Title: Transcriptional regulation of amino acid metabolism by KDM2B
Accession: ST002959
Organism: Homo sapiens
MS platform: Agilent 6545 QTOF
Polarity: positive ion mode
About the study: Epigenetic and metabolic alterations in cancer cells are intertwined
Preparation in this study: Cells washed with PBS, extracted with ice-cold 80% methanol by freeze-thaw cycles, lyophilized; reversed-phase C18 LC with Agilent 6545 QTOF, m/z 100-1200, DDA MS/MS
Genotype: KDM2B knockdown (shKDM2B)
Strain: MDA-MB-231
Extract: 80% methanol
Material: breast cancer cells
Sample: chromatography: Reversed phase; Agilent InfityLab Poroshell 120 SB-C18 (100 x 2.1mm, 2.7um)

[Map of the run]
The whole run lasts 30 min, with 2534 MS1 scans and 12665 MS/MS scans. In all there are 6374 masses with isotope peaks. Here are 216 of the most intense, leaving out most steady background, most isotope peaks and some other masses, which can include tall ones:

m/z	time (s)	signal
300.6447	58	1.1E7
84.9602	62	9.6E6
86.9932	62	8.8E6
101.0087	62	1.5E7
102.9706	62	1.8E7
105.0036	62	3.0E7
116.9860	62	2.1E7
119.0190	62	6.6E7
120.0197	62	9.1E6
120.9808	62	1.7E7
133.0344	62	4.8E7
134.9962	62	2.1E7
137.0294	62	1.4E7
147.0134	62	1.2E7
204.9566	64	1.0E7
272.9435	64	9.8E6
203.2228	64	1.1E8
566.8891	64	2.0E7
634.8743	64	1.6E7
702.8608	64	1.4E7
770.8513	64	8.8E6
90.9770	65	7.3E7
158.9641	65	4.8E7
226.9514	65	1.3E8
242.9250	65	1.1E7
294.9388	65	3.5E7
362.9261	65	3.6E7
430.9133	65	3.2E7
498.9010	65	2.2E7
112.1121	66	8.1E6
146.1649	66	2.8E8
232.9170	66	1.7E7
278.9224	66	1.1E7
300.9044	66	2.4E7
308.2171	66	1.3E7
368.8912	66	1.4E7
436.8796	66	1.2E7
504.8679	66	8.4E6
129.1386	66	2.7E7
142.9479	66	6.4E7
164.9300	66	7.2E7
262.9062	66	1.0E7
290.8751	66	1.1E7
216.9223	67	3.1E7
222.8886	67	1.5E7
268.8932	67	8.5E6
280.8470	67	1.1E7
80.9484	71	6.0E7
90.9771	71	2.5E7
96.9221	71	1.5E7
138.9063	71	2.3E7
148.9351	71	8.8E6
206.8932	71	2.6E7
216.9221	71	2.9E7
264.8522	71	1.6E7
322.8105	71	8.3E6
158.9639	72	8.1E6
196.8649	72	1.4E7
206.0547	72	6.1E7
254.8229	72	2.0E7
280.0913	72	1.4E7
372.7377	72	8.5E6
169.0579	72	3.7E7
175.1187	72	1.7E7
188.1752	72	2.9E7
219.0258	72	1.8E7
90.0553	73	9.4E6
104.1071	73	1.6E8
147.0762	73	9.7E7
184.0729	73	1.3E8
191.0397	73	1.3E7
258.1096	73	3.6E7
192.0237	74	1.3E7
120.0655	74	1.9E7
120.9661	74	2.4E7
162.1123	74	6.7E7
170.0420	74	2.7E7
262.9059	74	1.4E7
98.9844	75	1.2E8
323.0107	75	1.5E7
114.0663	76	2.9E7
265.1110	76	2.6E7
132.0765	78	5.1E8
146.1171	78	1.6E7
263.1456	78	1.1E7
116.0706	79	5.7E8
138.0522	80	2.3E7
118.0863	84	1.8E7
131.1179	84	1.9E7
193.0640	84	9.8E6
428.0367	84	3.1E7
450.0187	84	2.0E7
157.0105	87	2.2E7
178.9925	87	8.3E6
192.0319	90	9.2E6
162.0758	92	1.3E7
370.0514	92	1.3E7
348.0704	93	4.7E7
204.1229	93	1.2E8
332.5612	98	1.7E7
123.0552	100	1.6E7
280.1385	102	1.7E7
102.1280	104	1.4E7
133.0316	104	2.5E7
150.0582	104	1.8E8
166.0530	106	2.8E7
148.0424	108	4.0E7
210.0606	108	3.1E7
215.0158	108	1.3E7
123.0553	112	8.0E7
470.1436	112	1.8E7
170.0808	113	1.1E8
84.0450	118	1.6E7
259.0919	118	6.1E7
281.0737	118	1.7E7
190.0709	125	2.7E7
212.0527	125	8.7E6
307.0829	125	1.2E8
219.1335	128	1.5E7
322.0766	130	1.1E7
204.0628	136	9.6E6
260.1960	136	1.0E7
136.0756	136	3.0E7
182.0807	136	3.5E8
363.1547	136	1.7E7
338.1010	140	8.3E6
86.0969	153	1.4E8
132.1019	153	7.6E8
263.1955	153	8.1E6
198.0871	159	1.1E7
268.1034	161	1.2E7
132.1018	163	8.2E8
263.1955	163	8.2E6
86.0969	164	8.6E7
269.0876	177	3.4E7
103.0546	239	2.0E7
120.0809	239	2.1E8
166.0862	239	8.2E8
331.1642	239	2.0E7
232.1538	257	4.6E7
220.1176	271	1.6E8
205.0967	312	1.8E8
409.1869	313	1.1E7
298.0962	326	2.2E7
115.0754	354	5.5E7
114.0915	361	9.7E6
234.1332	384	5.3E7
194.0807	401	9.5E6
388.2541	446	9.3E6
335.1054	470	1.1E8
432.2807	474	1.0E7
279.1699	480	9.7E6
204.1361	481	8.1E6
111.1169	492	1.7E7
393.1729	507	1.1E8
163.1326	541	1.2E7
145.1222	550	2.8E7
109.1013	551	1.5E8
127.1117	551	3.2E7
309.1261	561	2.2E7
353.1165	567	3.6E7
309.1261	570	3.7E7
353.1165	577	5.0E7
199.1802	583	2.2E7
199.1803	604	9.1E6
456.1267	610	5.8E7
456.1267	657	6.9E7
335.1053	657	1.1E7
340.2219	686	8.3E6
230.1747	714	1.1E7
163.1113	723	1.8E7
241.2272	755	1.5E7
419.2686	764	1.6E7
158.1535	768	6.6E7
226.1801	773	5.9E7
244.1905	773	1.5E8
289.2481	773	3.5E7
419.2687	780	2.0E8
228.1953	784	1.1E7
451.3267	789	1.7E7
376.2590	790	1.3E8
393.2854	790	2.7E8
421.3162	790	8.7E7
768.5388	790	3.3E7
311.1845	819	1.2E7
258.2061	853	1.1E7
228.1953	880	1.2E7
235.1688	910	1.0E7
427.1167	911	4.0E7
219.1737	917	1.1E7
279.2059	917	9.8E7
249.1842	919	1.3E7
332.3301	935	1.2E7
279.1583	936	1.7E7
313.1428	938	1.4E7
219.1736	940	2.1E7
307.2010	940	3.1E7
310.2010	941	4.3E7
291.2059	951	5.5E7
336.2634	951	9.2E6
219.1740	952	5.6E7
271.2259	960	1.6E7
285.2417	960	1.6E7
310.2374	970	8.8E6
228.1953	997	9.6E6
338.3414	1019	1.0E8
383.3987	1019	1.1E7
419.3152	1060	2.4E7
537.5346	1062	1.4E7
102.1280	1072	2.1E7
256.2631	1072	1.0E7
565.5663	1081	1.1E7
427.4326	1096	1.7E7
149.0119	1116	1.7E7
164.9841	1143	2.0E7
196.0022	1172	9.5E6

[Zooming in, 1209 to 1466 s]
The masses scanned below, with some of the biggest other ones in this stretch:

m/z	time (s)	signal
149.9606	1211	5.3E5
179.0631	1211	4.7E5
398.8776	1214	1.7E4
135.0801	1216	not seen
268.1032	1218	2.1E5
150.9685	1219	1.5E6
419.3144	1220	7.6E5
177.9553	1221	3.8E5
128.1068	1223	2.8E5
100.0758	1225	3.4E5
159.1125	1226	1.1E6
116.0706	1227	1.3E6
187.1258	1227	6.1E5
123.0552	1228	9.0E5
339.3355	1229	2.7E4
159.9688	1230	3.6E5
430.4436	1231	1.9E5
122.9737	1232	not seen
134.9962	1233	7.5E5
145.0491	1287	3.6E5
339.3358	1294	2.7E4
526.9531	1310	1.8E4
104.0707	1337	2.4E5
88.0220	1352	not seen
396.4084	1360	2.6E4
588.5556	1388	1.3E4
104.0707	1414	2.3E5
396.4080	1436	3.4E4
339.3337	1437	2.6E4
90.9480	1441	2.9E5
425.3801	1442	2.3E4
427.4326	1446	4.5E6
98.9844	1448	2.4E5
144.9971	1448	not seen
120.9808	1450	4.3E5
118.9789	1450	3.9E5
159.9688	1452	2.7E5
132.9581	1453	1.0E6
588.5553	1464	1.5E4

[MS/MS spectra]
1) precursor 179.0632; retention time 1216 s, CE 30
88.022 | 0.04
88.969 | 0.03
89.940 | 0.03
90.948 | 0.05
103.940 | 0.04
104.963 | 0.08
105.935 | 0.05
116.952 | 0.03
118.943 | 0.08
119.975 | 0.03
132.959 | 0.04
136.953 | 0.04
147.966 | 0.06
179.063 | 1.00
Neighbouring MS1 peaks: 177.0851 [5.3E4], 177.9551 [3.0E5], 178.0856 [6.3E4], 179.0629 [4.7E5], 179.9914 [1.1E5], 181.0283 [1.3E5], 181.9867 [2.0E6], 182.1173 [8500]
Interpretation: Reads as inorganic or metal-containing ion. Confidence 0.80.

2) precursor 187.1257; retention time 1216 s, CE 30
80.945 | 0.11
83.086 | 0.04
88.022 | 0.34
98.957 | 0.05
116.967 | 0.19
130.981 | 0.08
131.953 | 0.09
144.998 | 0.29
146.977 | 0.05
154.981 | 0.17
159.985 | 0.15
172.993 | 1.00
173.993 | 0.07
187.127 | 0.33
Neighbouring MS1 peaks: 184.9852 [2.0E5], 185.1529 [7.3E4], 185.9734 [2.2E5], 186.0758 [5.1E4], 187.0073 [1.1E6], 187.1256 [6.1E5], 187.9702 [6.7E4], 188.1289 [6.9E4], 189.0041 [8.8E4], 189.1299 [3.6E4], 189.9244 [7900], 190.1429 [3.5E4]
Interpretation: Ion C9H19N2S+, likely [M+H]+ of C9H18N2S; structure open. Much of the strong signal is not assigned to this ion. The spectrum may be mixed.

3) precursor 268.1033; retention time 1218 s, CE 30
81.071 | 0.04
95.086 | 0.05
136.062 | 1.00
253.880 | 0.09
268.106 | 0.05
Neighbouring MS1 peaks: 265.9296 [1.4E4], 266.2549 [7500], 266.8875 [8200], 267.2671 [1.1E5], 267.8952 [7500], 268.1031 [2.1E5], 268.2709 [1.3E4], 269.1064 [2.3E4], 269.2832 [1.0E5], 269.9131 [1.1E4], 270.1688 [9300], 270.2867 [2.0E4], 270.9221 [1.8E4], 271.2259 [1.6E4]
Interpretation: [M+H]+ of C10H13N5O4; best candidate, uncertain: Adenosine, Nc1ncnc2c1ncn2C1OC(CO)C(O)C1O. Confidence 0.54. Likely class: Purine nucleosides.
Annotated peaks: 268.106 = precursor; 136.062 = C5H6N5+; 95.086 = C7H11+; 81.071 = C6H9+
Chance of each structure for C10H13N5O4 [M+H]+: Adenosine, Nc1ncnc2c1ncn2C1OC(CO)C(O)C1O 0.54; none of these 0.46

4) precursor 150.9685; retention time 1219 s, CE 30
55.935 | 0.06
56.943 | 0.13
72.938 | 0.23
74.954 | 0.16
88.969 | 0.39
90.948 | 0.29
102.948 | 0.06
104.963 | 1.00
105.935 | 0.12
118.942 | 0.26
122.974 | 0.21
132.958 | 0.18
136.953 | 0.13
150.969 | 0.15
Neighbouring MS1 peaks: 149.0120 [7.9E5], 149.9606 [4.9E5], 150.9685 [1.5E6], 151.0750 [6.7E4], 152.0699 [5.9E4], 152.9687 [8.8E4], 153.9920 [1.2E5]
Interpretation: Reads as inorganic or metal-containing ion. Confidence 0.80.

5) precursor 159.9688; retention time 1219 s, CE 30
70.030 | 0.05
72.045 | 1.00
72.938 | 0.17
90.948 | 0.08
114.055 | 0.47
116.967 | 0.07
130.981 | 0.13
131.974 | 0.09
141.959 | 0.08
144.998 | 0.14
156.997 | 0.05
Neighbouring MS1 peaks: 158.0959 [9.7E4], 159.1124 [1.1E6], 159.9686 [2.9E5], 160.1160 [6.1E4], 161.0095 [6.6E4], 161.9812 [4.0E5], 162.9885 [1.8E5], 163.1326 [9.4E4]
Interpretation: Reads as inorganic or metal-containing ion. This scan alone may not settle the call. Confidence 0.78.

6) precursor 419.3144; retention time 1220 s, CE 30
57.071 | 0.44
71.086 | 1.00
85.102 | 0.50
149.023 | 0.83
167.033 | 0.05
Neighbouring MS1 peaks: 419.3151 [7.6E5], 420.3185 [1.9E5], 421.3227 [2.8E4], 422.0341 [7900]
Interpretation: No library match. No formula scored well. Low-mass fragments fit 85.102 C6H13+, 71.086 C5H11+.

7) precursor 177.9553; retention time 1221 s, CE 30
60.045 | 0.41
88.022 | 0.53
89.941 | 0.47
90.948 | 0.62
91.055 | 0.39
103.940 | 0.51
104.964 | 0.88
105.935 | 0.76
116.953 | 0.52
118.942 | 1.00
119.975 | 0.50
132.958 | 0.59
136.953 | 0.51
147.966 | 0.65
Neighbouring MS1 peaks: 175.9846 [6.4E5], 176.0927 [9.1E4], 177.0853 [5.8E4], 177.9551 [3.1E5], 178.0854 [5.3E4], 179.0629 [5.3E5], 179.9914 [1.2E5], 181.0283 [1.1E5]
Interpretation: Reads as inorganic or metal-containing ion. Confidence 0.80.

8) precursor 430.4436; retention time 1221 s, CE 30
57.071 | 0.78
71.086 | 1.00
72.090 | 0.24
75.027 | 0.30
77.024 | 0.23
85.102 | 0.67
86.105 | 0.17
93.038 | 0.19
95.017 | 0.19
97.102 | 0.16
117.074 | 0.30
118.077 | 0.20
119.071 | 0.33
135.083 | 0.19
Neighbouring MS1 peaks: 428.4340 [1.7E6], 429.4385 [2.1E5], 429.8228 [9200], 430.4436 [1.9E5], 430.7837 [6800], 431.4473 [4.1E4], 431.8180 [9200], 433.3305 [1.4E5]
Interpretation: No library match. No formula scored well. Low-mass fragments fit 119.071 C5H11O3+, 97.102 C7H13+, 85.102 C6H13+, 77.024 C2H5O3+, 71.086 C5H11+.

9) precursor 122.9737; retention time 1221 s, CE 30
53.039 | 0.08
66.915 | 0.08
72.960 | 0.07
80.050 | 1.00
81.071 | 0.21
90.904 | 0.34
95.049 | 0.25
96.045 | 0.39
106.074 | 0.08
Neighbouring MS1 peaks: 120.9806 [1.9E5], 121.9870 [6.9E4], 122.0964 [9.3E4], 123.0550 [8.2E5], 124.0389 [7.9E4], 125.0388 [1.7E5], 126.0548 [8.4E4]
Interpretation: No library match. No formula scored well.

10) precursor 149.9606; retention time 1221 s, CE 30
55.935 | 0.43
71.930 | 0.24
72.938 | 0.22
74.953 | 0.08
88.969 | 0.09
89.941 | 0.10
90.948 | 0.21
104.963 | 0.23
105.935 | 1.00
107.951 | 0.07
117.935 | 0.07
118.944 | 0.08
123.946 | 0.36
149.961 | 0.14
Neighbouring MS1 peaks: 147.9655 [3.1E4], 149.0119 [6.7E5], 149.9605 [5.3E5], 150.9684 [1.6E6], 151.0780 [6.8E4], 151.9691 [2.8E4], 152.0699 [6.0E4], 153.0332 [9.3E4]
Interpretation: Reads as inorganic or metal-containing ion. Confidence 0.80.

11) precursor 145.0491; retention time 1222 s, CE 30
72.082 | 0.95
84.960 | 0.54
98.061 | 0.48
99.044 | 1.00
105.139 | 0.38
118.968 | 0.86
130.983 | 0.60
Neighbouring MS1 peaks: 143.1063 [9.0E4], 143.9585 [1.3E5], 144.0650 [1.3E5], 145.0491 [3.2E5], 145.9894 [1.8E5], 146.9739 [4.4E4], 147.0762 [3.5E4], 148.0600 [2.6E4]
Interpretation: Composition C6H9O4+; not identified further. May be an in-source fragment. Much of the strong signal is not assigned to this ion.

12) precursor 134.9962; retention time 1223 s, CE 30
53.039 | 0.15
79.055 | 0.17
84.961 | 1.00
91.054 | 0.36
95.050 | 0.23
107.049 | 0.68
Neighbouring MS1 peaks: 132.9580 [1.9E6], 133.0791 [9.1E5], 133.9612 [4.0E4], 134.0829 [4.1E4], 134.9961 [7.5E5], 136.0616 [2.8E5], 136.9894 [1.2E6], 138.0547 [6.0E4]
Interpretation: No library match. No formula scored well.

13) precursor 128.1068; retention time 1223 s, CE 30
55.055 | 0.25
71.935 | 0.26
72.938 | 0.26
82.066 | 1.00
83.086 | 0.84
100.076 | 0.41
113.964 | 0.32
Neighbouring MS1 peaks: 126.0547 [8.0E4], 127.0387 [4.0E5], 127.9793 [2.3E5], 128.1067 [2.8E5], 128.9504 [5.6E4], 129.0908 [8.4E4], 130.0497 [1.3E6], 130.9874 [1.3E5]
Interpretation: Ion C7H14NO+, likely [M+H]+ of C7H13NO; structure open. Confidence 0.79.
Annotated peaks: 100.076 = C5H10NO+ (C2H4 lost); 83.086 = C6H11+ (CH3NO lost); 82.066 = C5H8N+ (C2H6O lost); 55.055 = C4H7+ (C3H7NO lost)
Chance of each structure for C7H13NO [M+H]+: N-Cyclohexylformamide, O=CNC1CCCCC1 0.27; none of these 0.73

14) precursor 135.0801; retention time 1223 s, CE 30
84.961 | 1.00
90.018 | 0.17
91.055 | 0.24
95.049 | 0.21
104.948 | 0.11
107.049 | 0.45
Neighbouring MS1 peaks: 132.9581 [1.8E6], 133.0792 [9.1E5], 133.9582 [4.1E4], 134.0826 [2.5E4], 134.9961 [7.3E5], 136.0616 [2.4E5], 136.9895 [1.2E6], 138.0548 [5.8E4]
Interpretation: Composition C9H11O+; not identified further.

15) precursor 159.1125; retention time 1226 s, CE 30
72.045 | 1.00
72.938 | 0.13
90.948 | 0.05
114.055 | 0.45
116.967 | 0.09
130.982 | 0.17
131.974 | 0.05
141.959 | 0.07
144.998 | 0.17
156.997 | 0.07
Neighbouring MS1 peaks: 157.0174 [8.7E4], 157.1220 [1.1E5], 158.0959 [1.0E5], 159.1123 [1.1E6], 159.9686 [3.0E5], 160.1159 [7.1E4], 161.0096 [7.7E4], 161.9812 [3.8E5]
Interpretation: [M+H]+ of C7H14N2O2; a weak lead is N,N-dimethylmorpholine-4-carboxamide, CN(C)C(=O)N1CCOCC1 or something close to it. Confidence 0.51.
Annotated peaks: 114.055 = C5H8NO2+ (C2H7N lost); 72.045 = C3H6NO+ (C4H9NO lost)
Chance of each structure for C7H14N2O2 [M+H]+: N,N-dimethylmorpholine-4-carboxamide, CN(C)C(=O)N1CCOCC1 0.48; none of these 0.52

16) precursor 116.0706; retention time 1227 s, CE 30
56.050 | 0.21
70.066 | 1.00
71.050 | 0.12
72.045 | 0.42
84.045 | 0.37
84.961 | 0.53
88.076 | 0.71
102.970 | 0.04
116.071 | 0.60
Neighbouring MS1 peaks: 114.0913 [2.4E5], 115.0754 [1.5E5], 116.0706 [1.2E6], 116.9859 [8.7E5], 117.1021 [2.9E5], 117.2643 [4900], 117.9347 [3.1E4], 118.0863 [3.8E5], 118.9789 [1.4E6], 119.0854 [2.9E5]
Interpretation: Ion C5H10NO2+, likely [M+H]+ of C5H9NO2; structure open. Confidence 0.77.
Annotated peaks: 116.071 = precursor; 88.076 = C4H10NO+ (CO lost); 84.045 = C4H6NO+ (CH4O lost); 72.045 = C3H6NO+ (C2H4O lost); 71.050 = C4H7O+ (CH3NO lost); 70.066 = C4H8N+ (CH2O2 lost); 56.050 = C3H6N+ (C2H4O2 lost)

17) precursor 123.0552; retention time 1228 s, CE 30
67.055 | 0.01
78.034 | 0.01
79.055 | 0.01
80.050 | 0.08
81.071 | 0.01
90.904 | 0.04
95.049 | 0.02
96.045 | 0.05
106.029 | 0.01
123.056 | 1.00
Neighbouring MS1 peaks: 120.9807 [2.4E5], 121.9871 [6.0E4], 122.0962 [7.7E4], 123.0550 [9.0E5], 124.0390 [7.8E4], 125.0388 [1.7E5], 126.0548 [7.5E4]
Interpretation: [M+H]+ of C6H6N2O; best candidate, uncertain: Nicotinamide, NC(=O)c1cccnc1. Confidence 0.55. Likely class: Pyridines and derivatives.
Annotated peaks: 123.056 = precursor; 106.029 = C6H4NO+ (NH3 lost); 96.045 = C5H6NO+ (HCN lost); 80.050 = C5H6N+ (HNCO lost); 78.034 = C5H4N+ (CH3NO lost); 67.055 = C5H7+ (CN2O lost)
Chance of each structure for C6H6N2O [M+H]+: Nicotinamide, NC(=O)c1cccnc1 0.55; Isonicotinamide, NC(=O)c1ccncc1 0.05; none of these 0.40

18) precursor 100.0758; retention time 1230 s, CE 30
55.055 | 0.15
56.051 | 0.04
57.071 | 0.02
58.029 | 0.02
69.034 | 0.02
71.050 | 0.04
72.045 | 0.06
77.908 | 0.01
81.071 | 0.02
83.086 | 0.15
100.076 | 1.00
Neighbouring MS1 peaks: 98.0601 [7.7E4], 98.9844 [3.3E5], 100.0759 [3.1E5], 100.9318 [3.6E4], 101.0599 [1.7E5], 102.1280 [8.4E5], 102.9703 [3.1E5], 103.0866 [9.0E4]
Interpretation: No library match. No formula scored well. Neutral losses: C2H4 to 72.045, CH5N to 69.034, C3H6 to 58.029, CH3NO to 55.055. Low-mass fragments fit 72.045 C3H6NO+, 71.050 C4H7O+, 69.034 C4H5O+, 58.029 C2H4NO+.

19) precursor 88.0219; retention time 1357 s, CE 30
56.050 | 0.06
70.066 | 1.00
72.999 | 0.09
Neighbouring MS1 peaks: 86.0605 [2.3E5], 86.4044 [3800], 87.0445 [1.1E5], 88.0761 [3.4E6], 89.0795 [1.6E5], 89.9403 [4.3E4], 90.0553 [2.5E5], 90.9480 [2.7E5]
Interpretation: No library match. No formula scored well. Low-mass fragments fit 56.050 C3H6N+.

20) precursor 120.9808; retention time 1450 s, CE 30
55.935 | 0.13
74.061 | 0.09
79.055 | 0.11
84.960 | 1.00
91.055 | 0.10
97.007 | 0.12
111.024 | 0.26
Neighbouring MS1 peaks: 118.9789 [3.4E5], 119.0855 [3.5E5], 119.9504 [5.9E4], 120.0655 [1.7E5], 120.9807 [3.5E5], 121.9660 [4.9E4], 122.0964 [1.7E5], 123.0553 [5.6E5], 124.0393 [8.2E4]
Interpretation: Probably not a sample metabolite as such: calcium adduct ion, CaC2H4NONa+. This scan alone may not settle the call. Confidence 0.72.

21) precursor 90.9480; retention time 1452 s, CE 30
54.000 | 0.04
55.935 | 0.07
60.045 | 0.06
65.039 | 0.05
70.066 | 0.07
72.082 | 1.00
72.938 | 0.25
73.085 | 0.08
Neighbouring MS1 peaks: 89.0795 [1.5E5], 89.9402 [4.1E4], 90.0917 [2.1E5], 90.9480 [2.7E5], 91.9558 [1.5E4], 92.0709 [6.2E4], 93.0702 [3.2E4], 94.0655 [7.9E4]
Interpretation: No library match. No formula scored well. Neutral losses: H2O to 72.938.

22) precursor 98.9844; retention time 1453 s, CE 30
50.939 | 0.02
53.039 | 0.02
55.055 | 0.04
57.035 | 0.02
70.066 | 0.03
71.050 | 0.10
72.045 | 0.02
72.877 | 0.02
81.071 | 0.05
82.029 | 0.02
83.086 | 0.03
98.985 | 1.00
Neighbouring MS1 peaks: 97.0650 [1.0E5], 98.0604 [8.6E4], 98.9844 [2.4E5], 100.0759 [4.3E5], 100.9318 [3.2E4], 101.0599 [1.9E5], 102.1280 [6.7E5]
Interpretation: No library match. No formula scored well.

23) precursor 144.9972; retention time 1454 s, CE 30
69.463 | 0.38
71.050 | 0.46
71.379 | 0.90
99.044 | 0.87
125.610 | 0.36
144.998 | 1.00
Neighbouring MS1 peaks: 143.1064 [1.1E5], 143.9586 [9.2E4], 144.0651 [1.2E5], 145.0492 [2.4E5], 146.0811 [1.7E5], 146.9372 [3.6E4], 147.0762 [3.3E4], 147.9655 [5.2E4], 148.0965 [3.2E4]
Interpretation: Reads as inorganic or metal-containing ion. This scan alone may not settle the call. Confidence 0.78.

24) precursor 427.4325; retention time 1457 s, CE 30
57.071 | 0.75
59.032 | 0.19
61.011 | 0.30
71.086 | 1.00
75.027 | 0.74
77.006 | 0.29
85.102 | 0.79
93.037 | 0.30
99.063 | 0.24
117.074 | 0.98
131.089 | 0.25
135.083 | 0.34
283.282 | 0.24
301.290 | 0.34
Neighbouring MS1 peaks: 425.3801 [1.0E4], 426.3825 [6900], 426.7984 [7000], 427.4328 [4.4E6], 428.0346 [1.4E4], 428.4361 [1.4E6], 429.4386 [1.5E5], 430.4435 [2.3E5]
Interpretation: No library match. No formula scored well. Low-mass fragments fit 85.102 C6H13+, 71.086 C5H11+.

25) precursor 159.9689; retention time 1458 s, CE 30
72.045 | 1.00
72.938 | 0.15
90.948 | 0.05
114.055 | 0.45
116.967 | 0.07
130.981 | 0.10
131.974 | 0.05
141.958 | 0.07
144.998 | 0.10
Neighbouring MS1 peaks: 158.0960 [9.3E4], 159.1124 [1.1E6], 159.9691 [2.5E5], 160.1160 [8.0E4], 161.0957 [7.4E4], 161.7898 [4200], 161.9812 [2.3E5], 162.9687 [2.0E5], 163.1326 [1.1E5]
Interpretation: Reads as inorganic or metal-containing ion. This scan alone may not settle the call. Confidence 0.78.

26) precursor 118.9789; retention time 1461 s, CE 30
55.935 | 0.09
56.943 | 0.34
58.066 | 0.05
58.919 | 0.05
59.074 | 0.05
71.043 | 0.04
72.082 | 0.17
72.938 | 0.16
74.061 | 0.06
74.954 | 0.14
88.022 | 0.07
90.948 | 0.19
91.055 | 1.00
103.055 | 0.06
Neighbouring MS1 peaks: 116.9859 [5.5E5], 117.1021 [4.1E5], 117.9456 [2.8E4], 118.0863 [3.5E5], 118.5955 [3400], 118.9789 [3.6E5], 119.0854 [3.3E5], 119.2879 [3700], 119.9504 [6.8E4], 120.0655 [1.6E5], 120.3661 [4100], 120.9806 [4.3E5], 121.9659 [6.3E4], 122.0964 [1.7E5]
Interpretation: Reads as inorganic or metal-containing ion. Confidence 0.80.

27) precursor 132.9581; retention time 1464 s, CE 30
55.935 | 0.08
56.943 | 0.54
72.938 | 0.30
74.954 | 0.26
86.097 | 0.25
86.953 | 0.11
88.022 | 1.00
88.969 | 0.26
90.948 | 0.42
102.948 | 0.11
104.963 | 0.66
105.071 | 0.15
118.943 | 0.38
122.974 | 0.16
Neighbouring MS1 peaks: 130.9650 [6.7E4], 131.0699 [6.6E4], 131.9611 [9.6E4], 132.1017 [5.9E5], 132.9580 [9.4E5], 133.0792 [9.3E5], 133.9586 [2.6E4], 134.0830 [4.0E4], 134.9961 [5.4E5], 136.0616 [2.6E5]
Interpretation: Reads as inorganic or metal-containing ion. Confidence 0.80.

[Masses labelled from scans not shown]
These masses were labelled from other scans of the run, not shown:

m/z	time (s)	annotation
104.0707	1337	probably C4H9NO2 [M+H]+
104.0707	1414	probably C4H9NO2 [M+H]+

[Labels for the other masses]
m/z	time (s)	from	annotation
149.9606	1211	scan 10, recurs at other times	probably an inorganic or metal-containing ion (perhaps background, or a peak's tail)
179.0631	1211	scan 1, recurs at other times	probably an inorganic or metal-containing ion (perhaps background, or a peak's tail)
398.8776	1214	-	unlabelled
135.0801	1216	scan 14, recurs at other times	probably C9H11O+ (not in the survey scan, so doubtful) (perhaps background, or a peak's tail)
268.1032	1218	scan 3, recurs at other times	tentatively Adenosine, C10H13N5O4 [M+H]+ (perhaps background, or a peak's tail)
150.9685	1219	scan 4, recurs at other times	probably an inorganic or metal-containing ion (perhaps background, or a peak's tail)
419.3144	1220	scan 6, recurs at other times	unlabelled (perhaps background, or a peak's tail)
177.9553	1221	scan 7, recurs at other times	probably an inorganic or metal-containing ion (perhaps background, or a peak's tail)
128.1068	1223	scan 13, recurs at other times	probably C7H13NO [M+H]+ (perhaps background, or a peak's tail)
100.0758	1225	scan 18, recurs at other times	unlabelled (perhaps background, or a peak's tail)
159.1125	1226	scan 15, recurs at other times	tentatively N,N-dimethylmorpholine-4-carboxamide or an isomer, C7H14N2O2 [M+H]+ (perhaps background, or a peak's tail)
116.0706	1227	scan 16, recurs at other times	probably C5H9NO2 [M+H]+ (perhaps background, or a peak's tail)
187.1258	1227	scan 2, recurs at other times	probably C9H18N2S [M+H]+ (the spectrum may be mixed) (perhaps background, or a peak's tail)
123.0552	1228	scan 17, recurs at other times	tentatively Nicotinamide, C6H6N2O [M+H]+ (perhaps background, or a peak's tail)
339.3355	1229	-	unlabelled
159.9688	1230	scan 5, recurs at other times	probably an inorganic or metal-containing ion (perhaps background, or a peak's tail)
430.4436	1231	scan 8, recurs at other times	unlabelled (perhaps background, or a peak's tail)
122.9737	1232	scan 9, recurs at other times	unlabelled (perhaps background, or a peak's tail)
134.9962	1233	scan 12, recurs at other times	unlabelled (perhaps background, or a peak's tail)
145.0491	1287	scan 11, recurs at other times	probably C6H9O4+ (the spectrum may be mixed) (perhaps background, or a peak's tail)
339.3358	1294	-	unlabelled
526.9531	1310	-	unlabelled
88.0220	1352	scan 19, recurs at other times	unlabelled (perhaps background, or a peak's tail)
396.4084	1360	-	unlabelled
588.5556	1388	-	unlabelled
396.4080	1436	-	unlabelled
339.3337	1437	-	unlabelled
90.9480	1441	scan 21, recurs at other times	unlabelled (perhaps background, or a peak's tail)
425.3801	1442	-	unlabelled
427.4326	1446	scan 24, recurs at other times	unlabelled (perhaps background, or a peak's tail)
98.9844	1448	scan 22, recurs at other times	unlabelled (perhaps background, or a peak's tail)
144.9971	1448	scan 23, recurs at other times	probably an inorganic or metal-containing ion (not in the survey scan, so doubtful) (perhaps background, or a peak's tail)
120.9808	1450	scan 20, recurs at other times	probably a calcium adduct ion (perhaps background, or a peak's tail)
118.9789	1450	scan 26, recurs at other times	probably an inorganic or metal-containing ion (perhaps background, or a peak's tail)
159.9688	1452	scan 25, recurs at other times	probably an inorganic or metal-containing ion (perhaps background, or a peak's tail)
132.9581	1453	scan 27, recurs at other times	probably an inorganic or metal-containing ion (perhaps background, or a peak's tail)
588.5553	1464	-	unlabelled